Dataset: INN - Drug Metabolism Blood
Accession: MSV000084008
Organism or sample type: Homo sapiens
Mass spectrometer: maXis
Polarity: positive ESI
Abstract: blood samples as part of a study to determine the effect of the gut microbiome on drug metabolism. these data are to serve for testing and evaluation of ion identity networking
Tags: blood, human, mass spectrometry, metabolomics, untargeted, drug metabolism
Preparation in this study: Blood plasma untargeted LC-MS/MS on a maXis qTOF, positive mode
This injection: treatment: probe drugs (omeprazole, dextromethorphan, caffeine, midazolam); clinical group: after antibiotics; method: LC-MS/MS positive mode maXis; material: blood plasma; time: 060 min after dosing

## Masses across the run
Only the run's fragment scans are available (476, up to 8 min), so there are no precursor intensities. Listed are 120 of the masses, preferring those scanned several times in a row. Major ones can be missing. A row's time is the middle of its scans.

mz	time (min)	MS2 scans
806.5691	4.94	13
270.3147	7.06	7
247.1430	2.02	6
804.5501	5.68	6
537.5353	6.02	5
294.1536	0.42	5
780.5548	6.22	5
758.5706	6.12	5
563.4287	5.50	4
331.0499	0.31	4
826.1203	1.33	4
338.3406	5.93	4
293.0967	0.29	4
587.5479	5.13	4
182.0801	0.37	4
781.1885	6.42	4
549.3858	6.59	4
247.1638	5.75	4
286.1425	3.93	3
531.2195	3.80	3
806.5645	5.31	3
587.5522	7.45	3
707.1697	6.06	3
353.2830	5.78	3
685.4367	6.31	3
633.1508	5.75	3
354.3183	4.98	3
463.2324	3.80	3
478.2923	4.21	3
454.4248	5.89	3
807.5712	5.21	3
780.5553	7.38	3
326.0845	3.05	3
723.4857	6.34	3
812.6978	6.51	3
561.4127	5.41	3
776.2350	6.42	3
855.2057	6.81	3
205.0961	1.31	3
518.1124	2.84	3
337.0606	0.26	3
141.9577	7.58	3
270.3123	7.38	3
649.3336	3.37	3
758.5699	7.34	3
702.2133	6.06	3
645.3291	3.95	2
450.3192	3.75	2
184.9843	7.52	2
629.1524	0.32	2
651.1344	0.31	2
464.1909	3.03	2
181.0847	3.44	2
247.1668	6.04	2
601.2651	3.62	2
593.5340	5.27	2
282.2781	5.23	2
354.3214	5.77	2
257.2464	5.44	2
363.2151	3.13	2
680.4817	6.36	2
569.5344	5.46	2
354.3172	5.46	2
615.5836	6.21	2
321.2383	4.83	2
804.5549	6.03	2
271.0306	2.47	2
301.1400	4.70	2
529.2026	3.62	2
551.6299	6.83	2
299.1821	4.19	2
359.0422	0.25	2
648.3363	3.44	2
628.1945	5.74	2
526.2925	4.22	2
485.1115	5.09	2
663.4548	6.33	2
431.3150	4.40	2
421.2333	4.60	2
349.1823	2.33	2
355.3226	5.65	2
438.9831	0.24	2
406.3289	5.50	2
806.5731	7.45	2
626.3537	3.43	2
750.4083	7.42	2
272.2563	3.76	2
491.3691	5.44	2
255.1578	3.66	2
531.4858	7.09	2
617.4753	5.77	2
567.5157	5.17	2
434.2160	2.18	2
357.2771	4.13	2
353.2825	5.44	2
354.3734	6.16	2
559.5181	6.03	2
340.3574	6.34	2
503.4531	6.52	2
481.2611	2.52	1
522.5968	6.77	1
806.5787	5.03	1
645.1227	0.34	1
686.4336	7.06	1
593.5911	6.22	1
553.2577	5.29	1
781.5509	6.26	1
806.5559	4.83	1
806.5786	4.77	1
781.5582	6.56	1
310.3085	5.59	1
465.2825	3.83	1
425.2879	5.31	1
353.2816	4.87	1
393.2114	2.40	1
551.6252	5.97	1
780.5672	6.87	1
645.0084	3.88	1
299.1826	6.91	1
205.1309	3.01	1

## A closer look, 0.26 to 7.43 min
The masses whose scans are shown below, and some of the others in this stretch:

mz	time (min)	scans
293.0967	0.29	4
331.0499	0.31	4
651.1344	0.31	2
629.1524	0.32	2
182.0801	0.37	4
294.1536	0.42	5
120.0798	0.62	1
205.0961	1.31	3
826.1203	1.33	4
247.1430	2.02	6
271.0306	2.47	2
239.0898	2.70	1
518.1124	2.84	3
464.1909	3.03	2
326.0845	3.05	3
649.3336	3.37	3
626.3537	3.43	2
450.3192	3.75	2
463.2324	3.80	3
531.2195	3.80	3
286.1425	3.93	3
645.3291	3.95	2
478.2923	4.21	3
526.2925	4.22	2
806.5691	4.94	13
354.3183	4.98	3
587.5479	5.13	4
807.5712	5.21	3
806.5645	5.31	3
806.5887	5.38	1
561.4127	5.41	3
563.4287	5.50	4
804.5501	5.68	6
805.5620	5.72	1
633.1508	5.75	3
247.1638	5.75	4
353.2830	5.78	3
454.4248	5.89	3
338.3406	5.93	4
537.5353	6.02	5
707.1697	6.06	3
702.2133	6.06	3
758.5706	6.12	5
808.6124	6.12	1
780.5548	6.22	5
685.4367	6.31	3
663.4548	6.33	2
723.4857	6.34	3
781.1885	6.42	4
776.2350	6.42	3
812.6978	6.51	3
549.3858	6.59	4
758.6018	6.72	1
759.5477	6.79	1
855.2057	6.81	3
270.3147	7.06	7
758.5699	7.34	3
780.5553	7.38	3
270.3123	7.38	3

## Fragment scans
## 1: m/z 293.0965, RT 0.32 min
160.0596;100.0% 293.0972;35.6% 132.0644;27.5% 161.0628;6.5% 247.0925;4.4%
C10H16N2O8, seen as [M+H]+; assigned to EDTA, O=C(O)CN(CCN(CC(=O)O)CC(=O)O)CC(=O)O. (p = 0.94). Likely class: Carboxylic acids and derivatives.
Assigned peaks:
293.0972 C10H17N2O8+ (precursor)
247.0925 C9H15N2O6+
160.0596 C6H10NO4+ (piece *CCN(CC(=O)O)CC(=O)O)
132.0644 C5H10NO3+
Chance of each structure for C10H16N2O8 [M+H]+:
EDTA, O=C(O)CN(CCN(CC(=O)O)CC(=O)O)CC(=O)O 0.94
none of these 0.06

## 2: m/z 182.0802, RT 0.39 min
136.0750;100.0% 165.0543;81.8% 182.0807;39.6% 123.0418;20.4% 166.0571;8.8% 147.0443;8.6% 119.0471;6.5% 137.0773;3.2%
C9H11NO3, seen as [M+H]+. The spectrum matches Tyrosine, NC(Cc1ccc(O)cc1)C(=O)O (MSI level 2).
Assigned peaks:
182.0807 C9H12NO3+ (precursor)
165.0543 C9H9O3+
147.0443 C9H7O2+
136.0750 C8H10NO+

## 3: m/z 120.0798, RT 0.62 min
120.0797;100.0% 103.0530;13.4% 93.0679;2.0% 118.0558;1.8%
The ion is C8H10N+. (p = 1.00).
Assigned peaks:
120.0797 C8H10N+ (precursor)
103.0530 C8H7+

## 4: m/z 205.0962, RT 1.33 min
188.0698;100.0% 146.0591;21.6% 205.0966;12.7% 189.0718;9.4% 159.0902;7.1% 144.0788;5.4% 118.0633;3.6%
[M+H]+, C11H12N2O2, NC(Cc1c[nH]c2ccccc12)C(=O)O, Tryptophan [level 2] Could also be O=C(O)CNCc1c[nH]c2ccccc12. (Organoheterocyclic compounds > Indoles and derivatives).
Assigned peaks:
205.0966 C11H13N2O2+ (precursor)
188.0698 C11H10NO2+
159.0902 C10H11N2+
146.0591 C9H8NO+
118.0633 C8H8N+

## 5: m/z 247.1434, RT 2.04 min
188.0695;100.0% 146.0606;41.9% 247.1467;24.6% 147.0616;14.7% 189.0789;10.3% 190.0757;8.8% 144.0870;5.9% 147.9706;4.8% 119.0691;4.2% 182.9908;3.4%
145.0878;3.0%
The ion is C14H19N2O2+. (p = 0.99).
Assigned peaks:
247.1467 C14H19N2O2+ (precursor)
188.0695 C11H10NO2+
146.0606 C9H8NO+

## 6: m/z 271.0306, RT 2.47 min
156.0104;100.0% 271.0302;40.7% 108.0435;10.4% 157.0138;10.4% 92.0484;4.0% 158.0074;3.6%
[M+H]+, C9H10N4O2S2, Cc1nnc(NS(=O)(=O)c2ccc(N)cc2)s1, sulfamethizole [level 2]. Belongs to Benzenoids / Benzene and substituted derivatives.
Assigned peaks:
271.0302 C9H11N4O2S2+ (precursor)
156.0104 C6H6NO2S+ (piece *S(=O)(=O)c1ccc(N)cc1)
108.0435 C6H6NO+
92.0484 C6H6N+ (piece *c1ccc(N)cc1)

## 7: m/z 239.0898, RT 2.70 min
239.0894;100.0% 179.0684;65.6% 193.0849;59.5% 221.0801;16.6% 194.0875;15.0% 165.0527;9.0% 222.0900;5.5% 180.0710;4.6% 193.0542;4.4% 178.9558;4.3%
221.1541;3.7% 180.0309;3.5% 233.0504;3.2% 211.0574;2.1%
Ion C12H15O5+, likely [M+H]+ of C12H14O5; structure open. (p = 0.97).
Assigned peaks:
239.0894 C12H15O5+ (precursor)
221.0801 C12H13O4+
193.0849 C11H13O3+
179.0684 C10H11O3+
165.0527 C9H9O3+
Chance of each structure for C12H14O5 [M+H]+:
3-carboxy-4-methyl-5-propylene-2-furanpropanoic acid, CC=Cc1oc(CCC(=O)O)c(C(=O)O)c1C 0.35
3,4-dimethyl-5-carboxyethyl-2-furanacrylic acid, Cc1c(C=CC(=O)O)oc(CCC(=O)O)c1C 0.14
CC1=CC(=O)C(CC(=O)O)(CC(=O)O)C(C)=C1 0.04
CC1=CC=C(C)C(CC(=O)O)(CC(=O)O)C1=O 0.03
none of these 0.44

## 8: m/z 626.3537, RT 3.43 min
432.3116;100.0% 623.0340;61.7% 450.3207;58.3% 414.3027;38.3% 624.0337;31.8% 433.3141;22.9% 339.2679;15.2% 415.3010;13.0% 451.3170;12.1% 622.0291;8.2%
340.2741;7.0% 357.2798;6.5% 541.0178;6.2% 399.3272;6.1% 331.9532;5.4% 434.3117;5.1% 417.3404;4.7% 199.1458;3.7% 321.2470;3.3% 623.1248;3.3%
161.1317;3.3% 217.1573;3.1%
Ion C32H52NO11+, likely [M+H]+ of C32H51NO11; structure open. (p = 0.96). Likely class: Steroids and steroid derivatives.
Assigned peaks:
451.3170 C30H43O3+
450.3207 C26H44NO5+
434.3117 C22H44NO7+
432.3116 C26H42NO4+
414.3027 C26H40NO3+
399.3272 C27H43O2+
357.2798 C24H37O2+
339.2679 C24H35O+
Chance of each structure for C32H51NO11 [M+H]+:
Glycochenodeoxycholic acid 3-glucuronide, CC(CCC(=O)NCC(=O)O)C1CCC2C3C(O)CC4CC(OC5OC(C(=O)O)C(O)C(O)C5O)CCC4(C)C3CCC12C 0.24
CC(CCC(=O)NCC(=O)O)C1CCC2C3CCC4CC(OC5OC(C(=O)O)C(O)C(O)C5O)CCC4(C)C3CC(O)C12C (in silico) 0.05
none of these 0.71

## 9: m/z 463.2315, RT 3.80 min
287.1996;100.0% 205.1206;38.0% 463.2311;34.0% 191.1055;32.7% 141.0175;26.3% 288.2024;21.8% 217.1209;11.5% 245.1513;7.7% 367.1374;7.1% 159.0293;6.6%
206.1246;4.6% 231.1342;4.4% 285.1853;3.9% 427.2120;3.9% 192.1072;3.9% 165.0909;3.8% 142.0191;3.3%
The ion is C25H35O8+. (p = 0.97).
Assigned peaks:
463.2311 C25H35O8+ (precursor)
367.1374 C18H23O8+
287.1996 C19H27O2+
245.1513 C16H21O2+
217.1209 C14H17O2+
205.1206 C13H17O2+
191.1055 C12H15O2+
159.0293 C6H7O5+
141.0175 C6H5O4+

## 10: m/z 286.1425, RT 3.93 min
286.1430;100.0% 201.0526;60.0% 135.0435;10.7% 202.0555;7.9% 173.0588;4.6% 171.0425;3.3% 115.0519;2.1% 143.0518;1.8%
Level 2: Piperine | C17H19NO3 | [M+H]+ | O=C(C=CC=Cc1ccc2c(c1)OCO2)N1CCCCC1. Compound class: Alkaloids and derivatives.
Assigned peaks:
286.1430 C17H20NO3+ (precursor)
201.0526 C12H9O3+ (piece *C(=O)C=CC=Cc1ccc2c(c1)OCO2)
173.0588 C11H9O2+ (piece *C=CC=Cc1ccc2c(c1)OCO2)
171.0425 C11H7O2+
135.0435 C8H7O2+

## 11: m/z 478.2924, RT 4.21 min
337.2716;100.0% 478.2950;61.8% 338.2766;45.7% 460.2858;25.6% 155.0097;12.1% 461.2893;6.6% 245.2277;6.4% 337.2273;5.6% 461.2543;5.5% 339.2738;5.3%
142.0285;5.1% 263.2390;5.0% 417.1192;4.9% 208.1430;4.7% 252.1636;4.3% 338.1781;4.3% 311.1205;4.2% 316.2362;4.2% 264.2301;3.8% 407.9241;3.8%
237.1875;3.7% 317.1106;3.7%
Level 3: LPE 18:2 | C23H44NO7P | [M+H]+. Double-bond position and branching are not determined.
Assigned peaks:
478.2950 C23H45NO7P+ (precursor)
460.2858 C23H43NO6P+
337.2716 C21H37O3+
263.2390 C18H31O+
245.2277 C18H29+
155.0097 C3H8O5P+

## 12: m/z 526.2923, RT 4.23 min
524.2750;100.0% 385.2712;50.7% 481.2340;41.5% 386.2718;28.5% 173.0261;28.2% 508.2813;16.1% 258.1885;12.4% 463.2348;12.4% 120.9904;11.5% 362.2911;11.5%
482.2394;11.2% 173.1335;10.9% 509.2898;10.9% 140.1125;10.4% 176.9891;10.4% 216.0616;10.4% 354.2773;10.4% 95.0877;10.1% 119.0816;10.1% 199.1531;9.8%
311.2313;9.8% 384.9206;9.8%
[M+H]+ of LPE 22:6, C27H44NO7P (rule-based lipid annotation).
Assigned peaks:
508.2813 C27H43NO6P+
481.2340 C25H38O7P+
386.2718 C24H36NO3+
311.2313 C15H36O4P+
216.0616 C5H15NO6P+
173.1335 C13H17+

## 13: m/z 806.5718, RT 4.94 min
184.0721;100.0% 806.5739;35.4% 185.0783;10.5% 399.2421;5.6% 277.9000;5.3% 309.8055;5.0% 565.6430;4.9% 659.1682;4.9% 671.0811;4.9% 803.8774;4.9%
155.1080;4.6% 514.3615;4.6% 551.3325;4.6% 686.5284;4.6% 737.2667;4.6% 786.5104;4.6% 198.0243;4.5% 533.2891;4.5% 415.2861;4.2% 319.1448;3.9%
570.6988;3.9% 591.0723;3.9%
Fragments are those of a phosphatidylcholine. Mass fits PC 38:6, C46H80NO8P, as [M+H]+. Only the total of carbons and double bonds is known.
Assigned peaks:
806.5739 C46H81NO8P+ (precursor)
514.3615 C28H53NO5P+
184.0721 C5H15NO4P+
155.1080 C9H15O2+

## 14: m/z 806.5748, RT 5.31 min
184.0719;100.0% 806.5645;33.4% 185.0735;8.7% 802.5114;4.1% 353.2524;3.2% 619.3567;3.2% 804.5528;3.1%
Level 3: PC 38:6 | C46H80NO8P | [M+H]+.
Assigned peaks:
806.5645 C46H81NO8P+ (precursor)
184.0719 C5H15NO4P+

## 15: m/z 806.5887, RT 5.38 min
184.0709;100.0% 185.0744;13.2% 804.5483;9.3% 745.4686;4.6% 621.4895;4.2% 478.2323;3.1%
Best ion formula, uncertain: C45H86KNO6P+. Another ion of the same compound would help confirm this. Much of the strong signal is not assigned to this ion.

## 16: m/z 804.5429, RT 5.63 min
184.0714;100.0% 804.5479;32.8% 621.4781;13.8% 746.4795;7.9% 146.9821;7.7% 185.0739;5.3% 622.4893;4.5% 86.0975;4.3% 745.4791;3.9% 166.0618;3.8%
The ion is C44H80NNaO8P+. (p = 0.98). Likely class: Glycerophospholipids.
Assigned peaks:
804.5479 C44H80NNaO8P+ (precursor)
746.4795 C40H70NNaO8P+
146.9821 C2H5NaO4P+
86.0975 C5H12N+

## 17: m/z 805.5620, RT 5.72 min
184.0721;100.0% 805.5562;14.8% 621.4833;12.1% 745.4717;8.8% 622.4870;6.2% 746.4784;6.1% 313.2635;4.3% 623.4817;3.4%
Likely the lipid PC 38:7 (C46H78NO8P, [M+H]+). The selected precursor is its M+1 isotope peak. (p = 0.78)

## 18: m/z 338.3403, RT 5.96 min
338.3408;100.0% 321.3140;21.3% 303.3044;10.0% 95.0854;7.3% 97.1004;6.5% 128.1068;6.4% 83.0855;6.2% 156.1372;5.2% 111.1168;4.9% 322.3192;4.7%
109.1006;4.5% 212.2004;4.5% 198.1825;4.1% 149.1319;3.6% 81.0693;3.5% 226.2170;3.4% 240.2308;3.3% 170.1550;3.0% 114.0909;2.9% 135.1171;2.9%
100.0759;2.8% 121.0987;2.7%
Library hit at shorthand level: FA 22:1 amide | C22H43NO | [M+H]+. Compound class: fatty acid amide.
Assigned peaks:
338.3408 C22H44NO+ (precursor)
321.3140 C22H41O+
303.3044 C22H39+
240.2308 C15H30NO+
226.2170 C14H28NO+
212.2004 C13H26NO+
170.1550 C10H20NO+
156.1372 C9H18NO+
149.1319 C11H17+
135.1171 C10H15+
128.1068 C7H14NO+
114.0909 C6H12NO+
111.1168 C8H15+
109.1006 C8H13+
100.0759 C5H10NO+
97.1004 C7H13+
95.0854 C7H11+
83.0855 C6H11+
81.0693 C6H9+

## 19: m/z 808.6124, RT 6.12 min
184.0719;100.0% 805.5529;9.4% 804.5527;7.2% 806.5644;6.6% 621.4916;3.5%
Best ion formula, uncertain: C47H87NO7P+.
Assigned peaks:
184.0719 C5H15NO4P+

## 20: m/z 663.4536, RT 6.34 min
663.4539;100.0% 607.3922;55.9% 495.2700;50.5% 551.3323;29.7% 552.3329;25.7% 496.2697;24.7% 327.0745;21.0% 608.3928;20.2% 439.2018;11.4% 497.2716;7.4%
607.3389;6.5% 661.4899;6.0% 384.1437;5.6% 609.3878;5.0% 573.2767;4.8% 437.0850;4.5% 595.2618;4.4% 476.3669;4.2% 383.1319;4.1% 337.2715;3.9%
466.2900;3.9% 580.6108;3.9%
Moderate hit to Tris(2,4-di-tert-butylphenyl)phosphate, c1(C(C)(C)C)cc(C(C)(C)C)ccc1OP(=O)(Oc1ccc(C(C)(C)C)cc1C(C)(C)C)Oc1ccc(C(C)(C)C)cc1C(C)(C)C; C42H63O4P as [M+H]+. The formula is firmer than the structure. Class: Organic acids and derivatives > Organic phosphoric acids and derivatives.
Assigned peaks:
663.4539 C42H64O4P+ (precursor)
607.3922 C38H56O4P+
551.3323 C34H48O4P+
495.2700 C30H40O4P+
439.2018 C26H32O4P+
327.0745 C18H16O4P+

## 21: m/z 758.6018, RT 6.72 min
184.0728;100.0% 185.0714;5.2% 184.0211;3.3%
Best ion formula, uncertain: C43H85NO7P+.
Assigned peaks:
184.0728 C5H15NO4P+

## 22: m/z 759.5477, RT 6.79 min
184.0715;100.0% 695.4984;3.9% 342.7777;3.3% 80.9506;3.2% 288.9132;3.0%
Tentatively the lipid SM 39:8;O2 (C44H75N2O6P, [M+H]+). (p = 0.58).
Assigned peaks:
184.0715 C5H15NO4P+

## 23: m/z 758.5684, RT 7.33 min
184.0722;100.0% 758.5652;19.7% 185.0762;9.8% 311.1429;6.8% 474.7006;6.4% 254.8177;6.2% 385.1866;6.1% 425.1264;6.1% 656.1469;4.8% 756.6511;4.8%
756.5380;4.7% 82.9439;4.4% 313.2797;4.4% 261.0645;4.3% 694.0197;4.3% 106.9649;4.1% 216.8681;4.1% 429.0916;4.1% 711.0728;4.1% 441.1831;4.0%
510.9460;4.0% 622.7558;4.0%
Lipid: PC 34:2 (C42H80NO8P, [M+H]+). Only the total of carbons and double bonds is known.
Assigned peaks:
758.5652 C42H81NO8P+ (precursor)
184.0722 C5H15NO4P+

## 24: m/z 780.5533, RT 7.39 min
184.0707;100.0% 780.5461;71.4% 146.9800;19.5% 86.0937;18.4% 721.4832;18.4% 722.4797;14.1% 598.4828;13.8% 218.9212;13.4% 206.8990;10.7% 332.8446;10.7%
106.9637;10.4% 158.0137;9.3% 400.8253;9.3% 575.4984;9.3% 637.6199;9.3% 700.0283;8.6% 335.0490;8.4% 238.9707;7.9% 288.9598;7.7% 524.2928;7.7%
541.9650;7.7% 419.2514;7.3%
Elutes with scan 23, and the two masses fit one molecule, C42H80NO8P, as [M+H]+ there and [M+Na]+ here. That would make the ion C42H80NNaO8P+.
Assigned peaks:
780.5461 C42H80NNaO8P+ (precursor)
722.4797 C38H70NNaO8P+
721.4832 C39H71NaO8P+

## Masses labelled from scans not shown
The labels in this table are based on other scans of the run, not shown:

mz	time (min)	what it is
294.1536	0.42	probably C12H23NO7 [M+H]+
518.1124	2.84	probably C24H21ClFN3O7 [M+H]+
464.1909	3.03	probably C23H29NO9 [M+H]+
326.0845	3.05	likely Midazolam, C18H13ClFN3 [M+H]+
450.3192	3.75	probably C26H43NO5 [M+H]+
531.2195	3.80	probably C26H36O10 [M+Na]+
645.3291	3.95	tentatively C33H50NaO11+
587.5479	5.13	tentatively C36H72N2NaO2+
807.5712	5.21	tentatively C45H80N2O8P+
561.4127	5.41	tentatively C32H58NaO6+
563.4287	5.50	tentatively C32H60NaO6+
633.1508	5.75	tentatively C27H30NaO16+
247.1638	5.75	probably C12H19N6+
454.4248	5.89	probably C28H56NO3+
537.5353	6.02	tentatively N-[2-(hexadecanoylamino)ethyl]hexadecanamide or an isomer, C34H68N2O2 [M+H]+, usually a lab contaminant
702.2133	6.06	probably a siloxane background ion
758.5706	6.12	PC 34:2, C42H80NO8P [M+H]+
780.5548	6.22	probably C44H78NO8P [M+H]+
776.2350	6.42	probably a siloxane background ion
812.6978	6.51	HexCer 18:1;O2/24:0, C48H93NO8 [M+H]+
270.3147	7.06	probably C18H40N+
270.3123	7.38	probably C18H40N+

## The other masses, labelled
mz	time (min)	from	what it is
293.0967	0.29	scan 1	EDTA, C10H16N2O8 [M+H]+, usually a lab contaminant
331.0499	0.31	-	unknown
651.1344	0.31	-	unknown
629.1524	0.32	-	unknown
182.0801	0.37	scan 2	putatively Tyrosine, C9H11NO3 [M+H]+
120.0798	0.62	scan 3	C8H10N+
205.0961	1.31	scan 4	putatively Tryptophan or an isomer, C11H12N2O2 [M+H]+
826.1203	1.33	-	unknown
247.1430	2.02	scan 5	C14H19N2O2+
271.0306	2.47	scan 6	putatively sulfamethizole, C9H10N4O2S2 [M+H]+, often an added standard
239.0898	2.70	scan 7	probably C12H14O5 [M+H]+
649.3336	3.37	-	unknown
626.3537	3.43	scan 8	probably C32H51NO11 [M+H]+
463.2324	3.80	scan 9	C25H35O8+
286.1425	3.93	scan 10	putatively Piperine, C17H19NO3 [M+H]+
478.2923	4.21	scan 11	LPE 18:2, C23H44NO7P [M+H]+
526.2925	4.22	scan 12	LPE 22:6, C27H44NO7P [M+H]+
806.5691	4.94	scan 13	PC 38:6, C46H80NO8P [M+H]+
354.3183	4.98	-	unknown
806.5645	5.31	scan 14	PC 38:6, C46H80NO8P [M+H]+
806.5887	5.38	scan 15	tentatively C45H86KNO6P+ (the spectrum may be mixed)
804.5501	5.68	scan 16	C44H80NNaO8P+
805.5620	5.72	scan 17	perhaps an isotope peak of C46H79NO8P+
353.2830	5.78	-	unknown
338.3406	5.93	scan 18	putatively FA 22:1 amide, C22H43NO [M+H]+, usually a lab contaminant
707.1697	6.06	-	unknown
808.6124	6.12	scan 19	tentatively C47H87NO7P+
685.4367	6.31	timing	probably [M+Na]+ of the molecule that gives 663.4548 (tentatively Tris(2,4-di-tert-butylphenyl)phosphate or an isomer), usually a lab contaminant
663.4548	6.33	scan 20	tentatively Tris(2,4-di-tert-butylphenyl)phosphate or an isomer, C42H63O4P [M+H]+, usually a lab contaminant
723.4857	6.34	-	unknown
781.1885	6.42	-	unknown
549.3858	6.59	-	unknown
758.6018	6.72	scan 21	tentatively C43H85NO7P+
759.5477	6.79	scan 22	tentatively SM 39:8;O2, C44H75N2O6P [M+H]+
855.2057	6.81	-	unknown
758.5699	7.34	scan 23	PC 34:2, C42H80NO8P [M+H]+
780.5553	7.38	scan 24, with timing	probably [M+Na]+ of the molecule that gives 758.5699 (PC 34:2)

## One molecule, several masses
- At 6.33 min, 2 masses probably come from one molecule, tentatively Tris(2,4-di-tert-butylphenyl)phosphate or an isomer (C42H63O4P), usually a lab contaminant: 663.4548 [M+H]+ and 685.4367 [M+Na]+.
- At 7.34 min, 2 masses probably come from one molecule, PC 34:2 (C42H80NO8P): 758.5699 [M+H]+ and 780.5553 [M+Na]+.